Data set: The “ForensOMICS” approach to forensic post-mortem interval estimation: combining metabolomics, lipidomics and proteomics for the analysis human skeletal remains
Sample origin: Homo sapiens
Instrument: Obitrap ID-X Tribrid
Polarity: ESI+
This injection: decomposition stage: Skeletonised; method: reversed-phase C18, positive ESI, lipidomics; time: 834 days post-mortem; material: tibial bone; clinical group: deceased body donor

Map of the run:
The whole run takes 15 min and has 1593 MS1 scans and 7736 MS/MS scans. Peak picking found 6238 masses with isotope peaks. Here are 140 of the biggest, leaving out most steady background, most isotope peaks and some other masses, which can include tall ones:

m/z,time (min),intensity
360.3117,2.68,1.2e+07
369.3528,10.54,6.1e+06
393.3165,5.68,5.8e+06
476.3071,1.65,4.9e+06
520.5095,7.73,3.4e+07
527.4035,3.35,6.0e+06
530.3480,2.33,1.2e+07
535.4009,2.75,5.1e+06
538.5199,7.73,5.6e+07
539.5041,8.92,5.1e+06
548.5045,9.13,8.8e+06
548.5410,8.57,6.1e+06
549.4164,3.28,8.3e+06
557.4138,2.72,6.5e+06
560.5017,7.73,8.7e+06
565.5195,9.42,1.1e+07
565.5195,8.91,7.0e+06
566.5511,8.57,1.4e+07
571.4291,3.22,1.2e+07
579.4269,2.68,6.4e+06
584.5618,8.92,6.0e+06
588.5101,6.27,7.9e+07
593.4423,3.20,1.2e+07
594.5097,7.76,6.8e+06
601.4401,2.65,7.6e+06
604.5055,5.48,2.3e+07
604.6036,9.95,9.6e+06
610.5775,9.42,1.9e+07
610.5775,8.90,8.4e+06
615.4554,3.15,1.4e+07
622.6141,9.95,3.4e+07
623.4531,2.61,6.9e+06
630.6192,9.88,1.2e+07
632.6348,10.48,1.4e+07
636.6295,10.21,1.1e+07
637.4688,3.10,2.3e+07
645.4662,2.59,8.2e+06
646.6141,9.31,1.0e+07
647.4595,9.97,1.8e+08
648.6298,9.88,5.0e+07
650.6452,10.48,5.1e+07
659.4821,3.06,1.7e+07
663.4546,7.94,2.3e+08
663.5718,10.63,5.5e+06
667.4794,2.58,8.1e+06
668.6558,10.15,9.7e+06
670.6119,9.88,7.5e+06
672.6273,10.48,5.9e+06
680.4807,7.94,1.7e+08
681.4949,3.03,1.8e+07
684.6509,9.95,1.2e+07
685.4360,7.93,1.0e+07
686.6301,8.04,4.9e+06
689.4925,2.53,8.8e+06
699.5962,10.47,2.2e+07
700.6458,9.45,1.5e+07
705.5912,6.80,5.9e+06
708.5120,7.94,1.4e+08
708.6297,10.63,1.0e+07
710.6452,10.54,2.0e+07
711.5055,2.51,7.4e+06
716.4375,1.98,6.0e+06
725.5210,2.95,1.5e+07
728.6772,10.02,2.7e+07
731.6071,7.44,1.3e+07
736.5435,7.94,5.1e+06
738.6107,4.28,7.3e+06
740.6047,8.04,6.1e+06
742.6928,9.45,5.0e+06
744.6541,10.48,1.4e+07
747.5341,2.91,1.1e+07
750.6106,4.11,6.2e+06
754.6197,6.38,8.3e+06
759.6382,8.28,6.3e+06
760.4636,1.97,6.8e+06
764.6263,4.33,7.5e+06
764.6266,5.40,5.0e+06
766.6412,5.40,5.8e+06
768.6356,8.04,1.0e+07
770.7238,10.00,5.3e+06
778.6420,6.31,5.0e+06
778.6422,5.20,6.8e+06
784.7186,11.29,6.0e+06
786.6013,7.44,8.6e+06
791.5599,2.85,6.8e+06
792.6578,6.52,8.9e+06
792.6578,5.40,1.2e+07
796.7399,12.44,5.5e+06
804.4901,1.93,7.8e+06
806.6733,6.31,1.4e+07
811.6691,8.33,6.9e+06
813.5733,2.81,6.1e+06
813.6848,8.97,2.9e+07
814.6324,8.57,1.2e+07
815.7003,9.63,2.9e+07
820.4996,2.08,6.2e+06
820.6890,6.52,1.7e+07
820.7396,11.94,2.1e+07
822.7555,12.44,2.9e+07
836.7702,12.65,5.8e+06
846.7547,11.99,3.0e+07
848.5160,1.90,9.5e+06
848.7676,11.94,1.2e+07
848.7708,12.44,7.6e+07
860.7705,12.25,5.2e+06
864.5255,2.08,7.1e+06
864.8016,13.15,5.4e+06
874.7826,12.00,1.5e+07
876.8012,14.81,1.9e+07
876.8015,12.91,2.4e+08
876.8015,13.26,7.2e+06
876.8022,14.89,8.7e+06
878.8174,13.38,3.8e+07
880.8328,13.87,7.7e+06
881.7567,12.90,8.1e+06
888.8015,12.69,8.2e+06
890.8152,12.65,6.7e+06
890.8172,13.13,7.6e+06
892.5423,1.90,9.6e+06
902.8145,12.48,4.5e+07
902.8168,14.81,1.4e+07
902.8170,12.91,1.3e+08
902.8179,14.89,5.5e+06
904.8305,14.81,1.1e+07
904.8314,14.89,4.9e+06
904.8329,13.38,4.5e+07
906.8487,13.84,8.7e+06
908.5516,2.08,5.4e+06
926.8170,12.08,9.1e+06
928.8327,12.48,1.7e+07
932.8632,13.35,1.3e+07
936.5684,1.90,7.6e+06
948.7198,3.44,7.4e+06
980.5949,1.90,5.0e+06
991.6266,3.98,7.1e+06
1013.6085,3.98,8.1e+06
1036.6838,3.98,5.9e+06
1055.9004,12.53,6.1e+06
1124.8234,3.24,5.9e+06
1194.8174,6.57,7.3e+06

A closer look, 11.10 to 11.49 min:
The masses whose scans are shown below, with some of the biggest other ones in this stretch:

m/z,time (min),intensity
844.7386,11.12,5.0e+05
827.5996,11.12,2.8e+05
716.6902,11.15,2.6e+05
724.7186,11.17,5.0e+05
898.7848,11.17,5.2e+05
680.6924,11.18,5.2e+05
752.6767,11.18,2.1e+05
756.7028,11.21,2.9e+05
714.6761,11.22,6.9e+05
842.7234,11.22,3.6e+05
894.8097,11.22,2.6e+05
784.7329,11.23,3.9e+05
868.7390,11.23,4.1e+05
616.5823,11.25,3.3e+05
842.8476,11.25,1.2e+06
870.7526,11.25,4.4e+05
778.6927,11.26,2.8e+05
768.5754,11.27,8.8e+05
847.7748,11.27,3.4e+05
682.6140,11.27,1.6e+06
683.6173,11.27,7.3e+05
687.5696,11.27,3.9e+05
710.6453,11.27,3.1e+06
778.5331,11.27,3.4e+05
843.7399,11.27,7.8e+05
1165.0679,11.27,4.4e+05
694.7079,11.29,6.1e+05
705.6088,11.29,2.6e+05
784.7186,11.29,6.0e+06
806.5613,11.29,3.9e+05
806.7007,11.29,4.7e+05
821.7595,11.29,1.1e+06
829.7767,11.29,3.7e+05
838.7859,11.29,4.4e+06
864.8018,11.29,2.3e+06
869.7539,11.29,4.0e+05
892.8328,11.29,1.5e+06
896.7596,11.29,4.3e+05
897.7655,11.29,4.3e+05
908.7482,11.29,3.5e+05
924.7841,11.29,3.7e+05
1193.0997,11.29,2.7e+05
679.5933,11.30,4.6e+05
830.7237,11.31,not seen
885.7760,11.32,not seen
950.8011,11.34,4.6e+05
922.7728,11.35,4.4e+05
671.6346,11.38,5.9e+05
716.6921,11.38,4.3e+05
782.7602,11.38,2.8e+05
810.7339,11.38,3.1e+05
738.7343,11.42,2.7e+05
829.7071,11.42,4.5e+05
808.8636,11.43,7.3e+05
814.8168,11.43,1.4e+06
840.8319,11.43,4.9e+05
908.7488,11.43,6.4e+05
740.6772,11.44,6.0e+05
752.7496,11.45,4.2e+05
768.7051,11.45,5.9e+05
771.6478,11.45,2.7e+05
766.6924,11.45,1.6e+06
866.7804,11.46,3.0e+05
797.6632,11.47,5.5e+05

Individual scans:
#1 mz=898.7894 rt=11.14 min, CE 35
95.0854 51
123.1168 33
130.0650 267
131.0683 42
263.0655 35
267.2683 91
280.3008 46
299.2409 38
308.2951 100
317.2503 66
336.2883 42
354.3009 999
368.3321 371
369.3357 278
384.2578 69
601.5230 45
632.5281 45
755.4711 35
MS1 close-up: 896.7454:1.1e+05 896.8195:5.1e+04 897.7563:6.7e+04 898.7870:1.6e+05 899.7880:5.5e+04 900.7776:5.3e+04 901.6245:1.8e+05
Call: Fragments with one fitting formula: 130.0650 C9H8N+, 95.0854 C7H11+. No confident formula. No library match.

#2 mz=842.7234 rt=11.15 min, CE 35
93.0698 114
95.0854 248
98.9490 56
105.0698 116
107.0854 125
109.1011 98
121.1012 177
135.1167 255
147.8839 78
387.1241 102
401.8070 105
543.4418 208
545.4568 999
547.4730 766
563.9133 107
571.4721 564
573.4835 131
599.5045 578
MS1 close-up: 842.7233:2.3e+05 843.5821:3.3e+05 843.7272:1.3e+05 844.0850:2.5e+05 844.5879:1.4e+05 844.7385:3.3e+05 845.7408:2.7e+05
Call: [M+NH4]+ of TG 50:5, C53H92O6 (rule-based lipid annotation). Sum composition; the individual chains are not resolved.
Peak assignments:
599.5045 C39H67O4+
571.4721 C37H63O4+
547.4730 C35H63O4+
545.4568 C35H61O4+
543.4418 C35H59O4+
135.1167 C10H15+
121.1012 C9H13+
109.1011 C8H13+
107.0854 C8H11+
105.0698 C8H9+
95.0854 C7H11+
93.0698 C7H9+

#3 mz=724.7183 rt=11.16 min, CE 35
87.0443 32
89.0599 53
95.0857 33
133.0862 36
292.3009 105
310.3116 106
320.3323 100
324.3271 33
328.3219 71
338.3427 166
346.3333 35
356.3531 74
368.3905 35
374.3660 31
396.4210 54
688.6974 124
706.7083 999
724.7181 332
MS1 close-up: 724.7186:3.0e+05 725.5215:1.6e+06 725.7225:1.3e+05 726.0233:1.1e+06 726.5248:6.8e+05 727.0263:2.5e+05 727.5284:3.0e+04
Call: C46H94NO4+; most likely C46H93NO4 as [M+H]+. No structure assigned. Likely class: Sphingolipids.
Peak assignments:
724.7181 C46H94NO4+ (precursor)
706.7083 C46H92NO3+ loss of H2O
688.6974 C46H90NO2+ loss of 2 H2O
396.4210 C26H54NO+
356.3531 C22H46NO2+
338.3427 C22H44NO+
328.3219 C20H42NO2+

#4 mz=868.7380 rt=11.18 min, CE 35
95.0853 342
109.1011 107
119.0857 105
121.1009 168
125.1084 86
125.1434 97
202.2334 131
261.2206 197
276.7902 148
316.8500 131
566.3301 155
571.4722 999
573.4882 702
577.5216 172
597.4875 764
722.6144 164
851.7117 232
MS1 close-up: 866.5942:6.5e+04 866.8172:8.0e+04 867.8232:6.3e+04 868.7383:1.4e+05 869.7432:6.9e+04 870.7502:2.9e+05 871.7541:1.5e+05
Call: triacylglycerol; TG 52:6; C55H94O6; [M+NH4]+.
Peak assignments:
851.7117 C55H95O6+ loss of NH3
597.4875 C39H65O4+
577.5216 C40H67NO+•
573.4882 C37H65O4+
571.4722 C37H63O4+
261.2206 C18H29O+
121.1009 C9H13+
119.0857 C9H11+
109.1011 C8H13+
95.0853 C7H11+

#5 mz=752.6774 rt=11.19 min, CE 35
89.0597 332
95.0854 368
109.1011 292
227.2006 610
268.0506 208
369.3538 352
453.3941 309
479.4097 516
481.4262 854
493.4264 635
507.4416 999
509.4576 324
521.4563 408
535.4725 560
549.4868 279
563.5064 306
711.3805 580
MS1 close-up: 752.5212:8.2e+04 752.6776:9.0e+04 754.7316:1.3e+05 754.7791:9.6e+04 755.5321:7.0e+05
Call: Level 3: TG 43:1 | C46H86O6 | [M+NH4]+. Only the total of carbons and double bonds is known.
Peak assignments:
549.4868 C35H65O4+
535.4725 C34H63O4+
521.4563 C33H61O4+
509.4576 C32H61O4+
507.4416 C32H59O4+
493.4264 C31H57O4+
481.4262 C30H57O4+
479.4097 C30H55O4+
453.3941 C28H53O4+
227.2006 C14H27O2+
109.1011 C8H13+
95.0854 C7H11+

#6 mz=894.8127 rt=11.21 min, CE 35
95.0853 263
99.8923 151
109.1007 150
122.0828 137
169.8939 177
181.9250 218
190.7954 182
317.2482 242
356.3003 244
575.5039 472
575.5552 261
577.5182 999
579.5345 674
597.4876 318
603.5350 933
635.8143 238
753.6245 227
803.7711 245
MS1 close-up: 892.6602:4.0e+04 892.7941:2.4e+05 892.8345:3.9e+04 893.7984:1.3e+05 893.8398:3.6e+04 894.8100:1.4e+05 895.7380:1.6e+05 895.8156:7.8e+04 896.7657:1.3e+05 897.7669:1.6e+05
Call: Best ion formula, uncertain: C55H108NO7+. Much of the strong signal is not assigned to this ion.

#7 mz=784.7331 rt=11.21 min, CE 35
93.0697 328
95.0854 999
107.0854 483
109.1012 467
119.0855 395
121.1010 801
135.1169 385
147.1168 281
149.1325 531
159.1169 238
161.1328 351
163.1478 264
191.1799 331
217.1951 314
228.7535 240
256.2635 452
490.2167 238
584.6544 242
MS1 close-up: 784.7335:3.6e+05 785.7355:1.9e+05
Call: Fragments with one fitting formula: 163.1478 C12H19+, 161.1328 C12H17+, 159.1169 C12H15+, 149.1325 C11H17+, 147.1168 C11H15+, 135.1169 C10H15+, 121.1010 C9H13+, 119.0855 C9H11+, 109.1012 C8H13+, 107.0854 C8H11+, 95.0854 C7H11+, 93.0697 C7H9+. No confident formula. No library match.

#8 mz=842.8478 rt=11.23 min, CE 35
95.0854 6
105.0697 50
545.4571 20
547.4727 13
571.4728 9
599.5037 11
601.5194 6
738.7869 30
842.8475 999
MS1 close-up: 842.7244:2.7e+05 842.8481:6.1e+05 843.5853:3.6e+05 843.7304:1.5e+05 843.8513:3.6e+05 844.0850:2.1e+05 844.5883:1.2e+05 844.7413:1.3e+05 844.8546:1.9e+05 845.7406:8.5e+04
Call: Fragments with one fitting formula: 105.0697 C8H9+, 95.0854 C7H11+. No confident formula. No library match.

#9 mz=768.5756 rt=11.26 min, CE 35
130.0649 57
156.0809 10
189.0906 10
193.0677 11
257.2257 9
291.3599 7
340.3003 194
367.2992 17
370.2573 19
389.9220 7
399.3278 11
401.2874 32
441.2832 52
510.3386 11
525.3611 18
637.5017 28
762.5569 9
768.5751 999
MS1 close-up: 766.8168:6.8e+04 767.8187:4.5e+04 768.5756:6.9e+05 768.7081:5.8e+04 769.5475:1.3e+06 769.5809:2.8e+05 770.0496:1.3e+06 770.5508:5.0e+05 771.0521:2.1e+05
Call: Fragments with one fitting formula: 156.0809 C11H10N+, 130.0649 C9H8N+. No confident formula. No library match.

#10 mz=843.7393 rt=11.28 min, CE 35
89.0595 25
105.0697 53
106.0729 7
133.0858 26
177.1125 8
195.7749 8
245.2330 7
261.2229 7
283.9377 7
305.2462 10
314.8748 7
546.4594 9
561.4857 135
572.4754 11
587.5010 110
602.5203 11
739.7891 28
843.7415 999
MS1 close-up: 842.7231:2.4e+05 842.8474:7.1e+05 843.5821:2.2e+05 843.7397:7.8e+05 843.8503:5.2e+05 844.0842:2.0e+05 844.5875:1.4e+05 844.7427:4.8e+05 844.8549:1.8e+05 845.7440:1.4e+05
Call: Tentatively 9-(9-hexadecanoyloxyoctadecanoyloxy)octadecanoic acid, CCCCCCCCCCCCCCCC(=O)OC(CCCCCCCCC)CCCCCCCC(=O)OC(CCCCCCCCC)CCCCCCCC(=O)O or a related isomer (C52H100O6, [M+Na]+). Another ion of the same compound would help confirm this. The spectrum may be mixed.
Peak assignments:
843.7415 C52H100NaO6+ (precursor)
587.5010 C36H68NaO4+
105.0697 C8H9+

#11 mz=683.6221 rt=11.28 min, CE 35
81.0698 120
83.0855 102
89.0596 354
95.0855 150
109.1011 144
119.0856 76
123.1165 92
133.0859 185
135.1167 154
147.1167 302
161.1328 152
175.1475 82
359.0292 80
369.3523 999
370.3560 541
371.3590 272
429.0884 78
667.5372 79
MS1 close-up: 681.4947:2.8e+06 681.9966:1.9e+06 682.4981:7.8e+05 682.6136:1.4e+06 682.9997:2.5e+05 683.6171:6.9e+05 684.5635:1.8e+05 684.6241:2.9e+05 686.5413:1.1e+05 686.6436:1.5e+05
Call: Fragments with one fitting formula: 161.1328 C12H17+, 147.1167 C11H15+, 135.1167 C10H15+, 123.1165 C9H15+, 119.0856 C9H11+, 109.1011 C8H13+, 95.0855 C7H11+, 89.0596 C4H9O2+, 83.0855 C6H11+, 81.0698 C6H9+. No confident formula. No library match.

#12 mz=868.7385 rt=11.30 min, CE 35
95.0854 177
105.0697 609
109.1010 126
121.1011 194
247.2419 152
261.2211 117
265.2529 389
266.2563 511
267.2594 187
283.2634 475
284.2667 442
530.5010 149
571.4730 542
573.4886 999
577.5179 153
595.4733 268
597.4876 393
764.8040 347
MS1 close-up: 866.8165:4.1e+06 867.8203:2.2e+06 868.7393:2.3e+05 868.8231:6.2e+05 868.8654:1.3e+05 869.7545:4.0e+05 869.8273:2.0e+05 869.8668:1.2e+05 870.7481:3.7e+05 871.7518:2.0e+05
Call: Best ion formula, uncertain: C55H98NO6+. The spectrum may be mixed.
Peak assignments:
597.4876 C39H65O4+
595.4733 C39H63O4+
577.5179 C37H69O4+
573.4886 C37H65O4+
571.4730 C37H63O4+
283.2634 C18H35O2+
265.2529 C18H33O+
261.2211 C18H29O+
247.2419 C18H31+
121.1011 C9H13+
109.1010 C8H13+
105.0697 C8H9+
95.0854 C7H11+

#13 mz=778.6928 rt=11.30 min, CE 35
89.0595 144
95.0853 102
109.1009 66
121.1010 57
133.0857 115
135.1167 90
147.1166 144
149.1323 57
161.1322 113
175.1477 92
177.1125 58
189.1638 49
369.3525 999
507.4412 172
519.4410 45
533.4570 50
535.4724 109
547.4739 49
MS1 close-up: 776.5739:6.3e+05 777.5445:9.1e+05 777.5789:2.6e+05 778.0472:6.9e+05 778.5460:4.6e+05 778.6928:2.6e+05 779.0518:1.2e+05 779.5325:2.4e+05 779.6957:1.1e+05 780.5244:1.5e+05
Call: C48H92NO6+; most likely C48H88O6 as [M+NH4]+. No structure assigned. Likely class: Glycerolipids. The spectrum may be mixed.
Peak assignments:
535.4724 C34H63O4+
533.4570 C34H61O4+
519.4410 C33H59O4+
507.4412 C32H59O4+
369.3525 C27H45+
189.1638 C14H21+
175.1477 C13H19+
161.1322 C12H17+
149.1323 C11H17+
147.1166 C11H15+
135.1167 C10H15+
121.1010 C9H13+
109.1009 C8H13+
95.0853 C7H11+

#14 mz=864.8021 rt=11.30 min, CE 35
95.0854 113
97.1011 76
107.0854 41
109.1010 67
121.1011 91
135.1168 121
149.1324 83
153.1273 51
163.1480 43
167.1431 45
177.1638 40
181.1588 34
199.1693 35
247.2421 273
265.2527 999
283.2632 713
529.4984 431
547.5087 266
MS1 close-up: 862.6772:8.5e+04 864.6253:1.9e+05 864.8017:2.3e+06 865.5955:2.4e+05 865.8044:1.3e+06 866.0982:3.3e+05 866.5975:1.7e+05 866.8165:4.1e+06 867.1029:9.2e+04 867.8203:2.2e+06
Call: C54H106NO6+; most likely C54H102O6 as [M+NH4]+. No structure assigned.
Chance of each structure for C54H102O6 [M+NH4]+:
CCCCCCCCC=CCCCCCCCC(=O)OC(CCCCCCCCC)CCCCCCCC(=O)OC(CCCCCCCCC)CCCCCCCC(=O)O: 6%
12-(7-carboxyheptyl)-10,11,13-trioctyldocos-9-enedioic acid, CCCCCCCCC(=CCCCCCCCC(=O)O)C(CCCCCCCC)C(CCCCCCCC(=O)O)C(CCCCCCCC)CCCCCCCCC(=O)O: 4%
other: 90%
Peak assignments:
547.5087 C36H67O3+
283.2632 C18H35O2+
265.2527 C18H33O+
247.2421 C18H31+
177.1638 C13H21+
167.1431 C11H19O+
163.1480 C12H19+
153.1273 C10H17O+
149.1324 C11H17+
135.1168 C10H15+
121.1011 C9H13+
109.1010 C8H13+
107.0854 C8H11+
97.1011 C7H13+
95.0854 C7H11+

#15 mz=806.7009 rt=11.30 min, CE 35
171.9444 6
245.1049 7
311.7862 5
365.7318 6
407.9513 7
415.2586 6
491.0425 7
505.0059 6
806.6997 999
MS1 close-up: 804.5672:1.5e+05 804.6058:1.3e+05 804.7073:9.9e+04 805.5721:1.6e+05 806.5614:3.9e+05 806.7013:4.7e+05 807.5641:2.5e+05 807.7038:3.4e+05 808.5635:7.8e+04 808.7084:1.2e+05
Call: Best ion formula, uncertain: C51H93NNaO4+. Another ion of the same compound would help confirm this.

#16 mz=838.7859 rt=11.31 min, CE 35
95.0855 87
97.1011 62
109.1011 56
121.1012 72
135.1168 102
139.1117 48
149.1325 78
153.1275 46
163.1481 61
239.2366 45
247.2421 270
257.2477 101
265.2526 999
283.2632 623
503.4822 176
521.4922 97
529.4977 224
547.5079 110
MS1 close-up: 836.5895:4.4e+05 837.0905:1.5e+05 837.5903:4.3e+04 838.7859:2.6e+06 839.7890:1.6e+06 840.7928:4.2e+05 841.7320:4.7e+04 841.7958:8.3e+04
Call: Elutes with scan 10, and the two masses fit one molecule, C52H100O6, as [M+Na]+ there and [M+NH4]+ here. Tentatively 9-(9-hexadecanoyloxyoctadecanoyloxy)octadecanoic acid, CCCCCCCCCCCCCCCC(=O)OC(CCCCCCCCC)CCCCCCCC(=O)OC(CCCCCCCCC)CCCCCCCC(=O)O or a related isomer (C52H100O6, [M+NH4]+).
Chance of each structure for C52H100O6 [M+NH4]+:
9-(9-hexadecanoyloxyoctadecanoyloxy)octadecanoic acid, CCCCCCCCCCCCCCCC(=O)OC(CCCCCCCCC)CCCCCCCC(=O)OC(CCCCCCCCC)CCCCCCCC(=O)O: 11%
other: 89%
Peak assignments:
521.4922 C34H65O3+
283.2632 C18H35O2+
265.2526 C18H33O+
257.2477 C16H33O2+
247.2421 C18H31+
239.2366 C16H31O+
163.1481 C12H19+
153.1275 C10H17O+
149.1325 C11H17+
139.1117 C9H15O+
135.1168 C10H15+
121.1012 C9H13+
109.1011 C8H13+
97.1011 C7H13+
95.0855 C7H11+

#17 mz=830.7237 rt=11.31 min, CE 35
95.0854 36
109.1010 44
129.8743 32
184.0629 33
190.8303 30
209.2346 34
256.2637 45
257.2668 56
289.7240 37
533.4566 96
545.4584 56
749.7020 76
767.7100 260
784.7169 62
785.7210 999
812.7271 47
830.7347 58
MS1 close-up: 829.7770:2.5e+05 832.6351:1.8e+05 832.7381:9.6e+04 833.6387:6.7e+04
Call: Ion formula C52H96NO6+; adduct and structure open. A better scan would help confirm this.

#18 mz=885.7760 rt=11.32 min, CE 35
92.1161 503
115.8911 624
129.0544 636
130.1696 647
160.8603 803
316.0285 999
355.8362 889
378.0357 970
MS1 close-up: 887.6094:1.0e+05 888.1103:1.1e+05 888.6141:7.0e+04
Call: Best ion formula, uncertain: C56H102NO6+. The selected precursor is its M+1 isotope peak.

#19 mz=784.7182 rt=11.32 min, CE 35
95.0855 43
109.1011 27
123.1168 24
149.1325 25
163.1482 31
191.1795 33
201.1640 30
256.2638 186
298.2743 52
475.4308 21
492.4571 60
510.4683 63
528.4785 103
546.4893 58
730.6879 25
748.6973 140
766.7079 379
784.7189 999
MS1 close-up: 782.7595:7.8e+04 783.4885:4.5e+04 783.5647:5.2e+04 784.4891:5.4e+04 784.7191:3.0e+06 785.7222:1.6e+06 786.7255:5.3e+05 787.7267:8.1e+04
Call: Tentatively CCCCCCCCCCCCCCCC(=O)NCC(O)C(O)C(O)CCC(C)C1CCC2(C)C1CCC1(C)C2CCC2C3(C)CCCC(C)(C)C3CCC21C or a related isomer (C51H93NO4, [M+H]+).
Peak assignments:
784.7189 C51H94NO4+ (precursor)
766.7079 C51H92NO3+ loss of H2O
748.6973 C51H90NO2+ loss of 2 H2O
730.6879 C51H88NO+ loss of 3 H2O
546.4893 C35H64NO3+
528.4785 C35H62NO2+
510.4683 C35H60NO+
298.2743 C18H36NO2+
256.2638 C16H34NO+
201.1640 C15H21+
191.1795 C14H23+
163.1482 C12H19+
149.1325 C11H17+
123.1168 C9H15+
109.1011 C8H13+
95.0855 C7H11+

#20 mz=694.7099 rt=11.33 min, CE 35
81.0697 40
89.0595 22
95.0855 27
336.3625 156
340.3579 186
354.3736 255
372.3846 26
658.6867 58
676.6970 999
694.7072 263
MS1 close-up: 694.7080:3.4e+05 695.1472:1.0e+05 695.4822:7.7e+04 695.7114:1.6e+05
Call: Likely the lipid Cer 45:0;O2 (C45H91NO3, [M+H]+).
Peak assignments:
694.7072 C45H92NO3+ (precursor)
676.6970 C45H90NO2+ loss of H2O
658.6867 C45H88NO+ loss of 2 H2O
354.3736 C23H48NO+
340.3579 C22H46NO+
336.3625 C23H46N+
81.0697 C6H9+

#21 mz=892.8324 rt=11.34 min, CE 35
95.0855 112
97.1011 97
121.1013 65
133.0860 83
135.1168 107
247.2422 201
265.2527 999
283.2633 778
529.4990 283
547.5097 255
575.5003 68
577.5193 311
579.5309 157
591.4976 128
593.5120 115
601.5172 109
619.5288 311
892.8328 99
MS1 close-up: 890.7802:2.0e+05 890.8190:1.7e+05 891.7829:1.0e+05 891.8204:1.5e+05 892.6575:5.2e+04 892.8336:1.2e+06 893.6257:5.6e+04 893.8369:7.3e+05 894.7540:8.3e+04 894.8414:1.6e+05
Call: Best ion formula, uncertain: C56H110NO6+.
Peak assignments:
892.8328 C56H110NO6+ (precursor)
593.5120 C37H69O5+
577.5193 C37H69O4+
547.5097 C36H67O3+
283.2633 C18H35O2+
265.2527 C18H33O+
247.2422 C18H31+
135.1168 C10H15+
121.1013 C9H13+
97.1011 C7H13+
95.0855 C7H11+

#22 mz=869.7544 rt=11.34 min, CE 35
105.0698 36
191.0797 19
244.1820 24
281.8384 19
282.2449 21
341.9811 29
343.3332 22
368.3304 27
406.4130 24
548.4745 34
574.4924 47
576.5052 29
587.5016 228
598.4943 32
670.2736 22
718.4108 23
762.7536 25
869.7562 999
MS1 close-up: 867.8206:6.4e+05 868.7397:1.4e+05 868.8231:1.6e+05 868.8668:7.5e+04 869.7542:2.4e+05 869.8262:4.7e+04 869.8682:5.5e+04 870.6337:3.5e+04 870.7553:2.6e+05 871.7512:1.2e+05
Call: Elutes with scan 14, and together they fit one molecule, C54H102O6, as [M+NH4]+ there and [M+Na]+ here. That would make the ion C54H102NaO6+.
Peak assignments:
869.7562 C54H102NaO6+ (precursor)
598.4943 C37H67NaO4+•
244.1820 C17H24O+•
105.0698 C8H9+

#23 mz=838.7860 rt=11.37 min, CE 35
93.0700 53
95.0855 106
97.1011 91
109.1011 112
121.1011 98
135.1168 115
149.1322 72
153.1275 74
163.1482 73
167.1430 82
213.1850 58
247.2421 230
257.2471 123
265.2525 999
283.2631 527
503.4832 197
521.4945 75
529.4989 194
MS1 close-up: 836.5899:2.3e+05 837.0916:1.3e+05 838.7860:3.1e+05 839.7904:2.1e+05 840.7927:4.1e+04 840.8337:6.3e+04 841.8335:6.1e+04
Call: Elutes with scan 10, and the two masses fit one molecule, C52H100O6, as [M+Na]+ there and [M+NH4]+ here. Tentatively 9-(9-hexadecanoyloxyoctadecanoyloxy)octadecanoic acid, CCCCCCCCCCCCCCCC(=O)OC(CCCCCCCCC)CCCCCCCC(=O)OC(CCCCCCCCC)CCCCCCCC(=O)O or a related isomer (C52H100O6, [M+NH4]+).
Chance of each structure for C52H100O6 [M+NH4]+:
9-(9-hexadecanoyloxyoctadecanoyloxy)octadecanoic acid, CCCCCCCCCCCCCCCC(=O)OC(CCCCCCCCC)CCCCCCCC(=O)OC(CCCCCCCCC)CCCCCCCC(=O)O: 11%
other: 89%
Peak assignments:
521.4945 C34H65O3+
283.2631 C18H35O2+
265.2525 C18H33O+
257.2471 C16H33O2+
247.2421 C18H31+
213.1850 C13H25O2+
167.1430 C11H19O+
163.1482 C12H19+
153.1275 C10H17O+
149.1322 C11H17+
135.1168 C10H15+
121.1011 C9H13+
109.1011 C8H13+
97.1011 C7H13+
95.0855 C7H11+
93.0700 C7H9+

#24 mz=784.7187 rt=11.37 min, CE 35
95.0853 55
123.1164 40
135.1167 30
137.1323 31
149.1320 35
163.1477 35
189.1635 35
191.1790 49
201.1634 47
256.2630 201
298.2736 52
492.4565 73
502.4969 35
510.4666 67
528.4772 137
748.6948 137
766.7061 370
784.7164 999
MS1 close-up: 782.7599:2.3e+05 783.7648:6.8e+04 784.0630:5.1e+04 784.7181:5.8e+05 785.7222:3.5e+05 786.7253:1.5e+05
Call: Tentatively CCCCCCCCCCCCCCCC(=O)NCC(O)C(O)C(O)CCC(C)C1CCC2(C)C1CCC1(C)C2CCC2C3(C)CCCC(C)(C)C3CCC21C or a related isomer (C51H93NO4, [M+H]+).
Peak assignments:
784.7164 C51H94NO4+ (precursor)
766.7061 C51H92NO3+ loss of H2O
748.6948 C51H90NO2+ loss of 2 H2O
528.4772 C35H62NO2+
510.4666 C35H60NO+
502.4969 C34H64NO+
298.2736 C18H36NO2+
256.2630 C16H34NO+
201.1634 C15H21+
191.1790 C14H23+
189.1635 C14H21+
163.1477 C12H19+
149.1320 C11H17+
137.1323 C10H17+
135.1167 C10H15+
123.1164 C9H15+
95.0853 C7H11+

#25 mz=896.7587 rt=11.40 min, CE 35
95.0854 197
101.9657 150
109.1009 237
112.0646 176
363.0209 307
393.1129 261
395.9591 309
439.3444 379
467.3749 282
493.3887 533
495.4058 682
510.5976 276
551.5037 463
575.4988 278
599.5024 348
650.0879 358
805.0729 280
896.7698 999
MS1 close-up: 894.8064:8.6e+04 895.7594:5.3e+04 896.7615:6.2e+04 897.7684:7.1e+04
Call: Fragments with one fitting formula: 109.1009 C8H13+, 95.0854 C7H11+. No confident formula. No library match.

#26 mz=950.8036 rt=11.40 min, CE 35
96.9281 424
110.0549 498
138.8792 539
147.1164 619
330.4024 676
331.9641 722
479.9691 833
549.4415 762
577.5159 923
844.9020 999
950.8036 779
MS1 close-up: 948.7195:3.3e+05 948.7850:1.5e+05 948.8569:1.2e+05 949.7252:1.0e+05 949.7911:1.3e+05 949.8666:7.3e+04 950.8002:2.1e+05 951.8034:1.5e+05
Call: Best ion formula, uncertain: C57H108NO9+. A better scan would help confirm this. Much of the strong signal is not assigned to this ion.

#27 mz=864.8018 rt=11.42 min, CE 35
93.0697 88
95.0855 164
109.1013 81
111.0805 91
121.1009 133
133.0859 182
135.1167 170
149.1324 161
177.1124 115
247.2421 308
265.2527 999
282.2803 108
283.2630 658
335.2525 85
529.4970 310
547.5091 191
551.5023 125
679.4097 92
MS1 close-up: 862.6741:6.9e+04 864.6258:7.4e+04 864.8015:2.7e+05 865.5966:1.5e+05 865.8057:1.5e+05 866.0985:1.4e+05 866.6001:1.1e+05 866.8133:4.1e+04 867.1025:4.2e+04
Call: C54H106NO6+; most likely C54H102O6 as [M+NH4]+. No structure assigned.
Chance of each structure for C54H102O6 [M+NH4]+:
CCCCCCCCC=CCCCCCCCC(=O)OC(CCCCCCCCC)CCCCCCCC(=O)OC(CCCCCCCCC)CCCCCCCC(=O)O: 6%
12-(7-carboxyheptyl)-10,11,13-trioctyldocos-9-enedioic acid, CCCCCCCCC(=CCCCCCCCC(=O)O)C(CCCCCCCC)C(CCCCCCCC(=O)O)C(CCCCCCCC)CCCCCCCCC(=O)O: 4%
other: 90%
Peak assignments:
551.5023 C35H67O4+
547.5091 C36H67O3+
283.2630 C18H35O2+
265.2527 C18H33O+
247.2421 C18H31+
149.1324 C11H17+
135.1167 C10H15+
121.1009 C9H13+
111.0805 C7H11O+
109.1013 C8H13+
95.0855 C7H11+
93.0697 C7H9+

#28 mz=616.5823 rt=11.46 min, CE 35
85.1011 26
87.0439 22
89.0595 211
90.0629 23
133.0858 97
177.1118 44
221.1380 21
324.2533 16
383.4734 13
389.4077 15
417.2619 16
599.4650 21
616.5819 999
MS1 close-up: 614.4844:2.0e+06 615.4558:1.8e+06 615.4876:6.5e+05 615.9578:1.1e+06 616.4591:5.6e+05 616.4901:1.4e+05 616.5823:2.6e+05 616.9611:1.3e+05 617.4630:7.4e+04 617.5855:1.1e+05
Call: Fragments with one fitting formula: 89.0595 C4H9O2+, 87.0439 C4H7O2+, 85.1011 C6H13+. No confident formula. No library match. The spectrum may be mixed.

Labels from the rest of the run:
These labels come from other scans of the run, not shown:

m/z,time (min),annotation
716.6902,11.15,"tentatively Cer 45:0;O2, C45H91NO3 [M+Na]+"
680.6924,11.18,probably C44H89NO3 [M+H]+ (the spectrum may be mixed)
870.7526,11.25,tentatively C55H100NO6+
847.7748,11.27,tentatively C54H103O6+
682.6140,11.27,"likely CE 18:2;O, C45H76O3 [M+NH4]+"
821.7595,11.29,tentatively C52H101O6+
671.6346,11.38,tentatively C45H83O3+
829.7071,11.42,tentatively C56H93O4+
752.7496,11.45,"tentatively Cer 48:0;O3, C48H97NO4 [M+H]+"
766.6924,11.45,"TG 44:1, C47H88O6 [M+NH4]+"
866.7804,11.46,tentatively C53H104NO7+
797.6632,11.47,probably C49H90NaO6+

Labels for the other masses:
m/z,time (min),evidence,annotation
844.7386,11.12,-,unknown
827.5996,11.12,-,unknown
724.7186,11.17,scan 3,probably C46H93NO4 [M+H]+
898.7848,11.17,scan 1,unknown
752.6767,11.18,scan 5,"TG 43:1, C46H86O6 [M+NH4]+"
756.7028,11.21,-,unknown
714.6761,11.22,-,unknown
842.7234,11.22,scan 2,"TG 50:5, C53H92O6 [M+NH4]+"
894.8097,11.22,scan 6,tentatively C55H108NO7+ (the spectrum may be mixed)
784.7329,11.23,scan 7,unknown
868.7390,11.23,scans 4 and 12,"TG 52:6, C55H94O6 [M+NH4]+"
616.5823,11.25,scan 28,unknown
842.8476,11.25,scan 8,unknown
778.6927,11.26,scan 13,probably C48H88O6 [M+NH4]+ (the spectrum may be mixed)
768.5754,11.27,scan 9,unknown
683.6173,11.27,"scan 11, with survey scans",probably an isotope peak of 682.6140
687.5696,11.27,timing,probably [M+Na]+ of the molecule that gives 682.6140 (likely CE 18:2;O)
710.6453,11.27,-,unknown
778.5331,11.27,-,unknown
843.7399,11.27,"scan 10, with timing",probably [M+Na]+ of the molecule that gives 838.7859 (C52H100O6)
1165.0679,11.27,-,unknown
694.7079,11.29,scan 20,"likely Cer 45:0;O2, C45H91NO3 [M+H]+"
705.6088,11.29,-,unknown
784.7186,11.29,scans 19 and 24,"tentatively CCCCCCCCCCCCCCCC(=O)NCC(O)C(O)C(O)CCC(C)C1CCC2(C)C1CCC1(C)C2CCC2C3(C)CCCC(C)(C)C3CCC21C or an isomer, C51H93NO4 [M+H]+"
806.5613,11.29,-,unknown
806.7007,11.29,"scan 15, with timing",probably [M+Na]+ of the molecule that gives 784.7186 (C51H93NO4)
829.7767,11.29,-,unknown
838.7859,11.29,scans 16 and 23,"tentatively 9-(9-hexadecanoyloxyoctadecanoyloxy)octadecanoic acid or an isomer, C52H100O6 [M+NH4]+"
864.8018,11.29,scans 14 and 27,probably C54H102O6 [M+NH4]+
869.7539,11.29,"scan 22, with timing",probably [M+Na]+ of the molecule that gives 864.8018 (C54H102O6)
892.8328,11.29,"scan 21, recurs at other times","tentatively C56H110NO6+ (perhaps background, or a peak's tail)"
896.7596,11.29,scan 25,unknown
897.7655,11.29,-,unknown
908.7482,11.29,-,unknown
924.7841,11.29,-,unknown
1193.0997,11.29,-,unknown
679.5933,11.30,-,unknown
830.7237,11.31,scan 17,"probably C52H96NO6+ (not in the survey scan, so doubtful)"
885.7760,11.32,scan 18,"perhaps an isotope peak of C56H102NO6+ (not in the survey scan, so doubtful)"
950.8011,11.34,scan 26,tentatively C57H108NO9+ (the spectrum may be mixed)
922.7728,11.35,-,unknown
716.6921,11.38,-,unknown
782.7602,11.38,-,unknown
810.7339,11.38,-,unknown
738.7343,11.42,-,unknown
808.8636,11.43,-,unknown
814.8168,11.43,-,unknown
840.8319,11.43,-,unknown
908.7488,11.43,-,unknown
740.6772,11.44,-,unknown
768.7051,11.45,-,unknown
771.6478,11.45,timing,probably [M+Na]+ of the molecule that gives 766.6924 (TG 44:1)

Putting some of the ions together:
- At 11.27 min, 2 masses probably come from one molecule, likely CE 18:2;O (C45H76O3): 682.6140 [M+NH4]+ and 687.5696 [M+Na]+.
- At 11.29 min, 2 masses probably come from one molecule, tentatively CCCCCCCCCCCCCCCC(=O)NCC(O)C(O)C(O)CCC(C)C1CCC2(C)C1CCC1(C)C2CCC2C3(C)CCCC(C)(C)C3CCC21C or an isomer (C51H93NO4): 784.7186 [M+H]+ and 806.7007 [M+Na]+.
- At 11.29 min, 2 masses probably come from one molecule, tentatively 9-(9-hexadecanoyloxyoctadecanoyloxy)octadecanoic acid or an isomer (C52H100O6): 838.7859 [M+NH4]+ and 843.7399 [M+Na]+.
- At 11.29 min, 2 masses probably come from one molecule, C54H102O6: 864.8018 [M+NH4]+ and 869.7539 [M+Na]+.
- At 11.45 min, 2 masses probably come from one molecule, TG 44:1 (C47H88O6): 766.6924 [M+NH4]+ and 771.6478 [M+Na]+.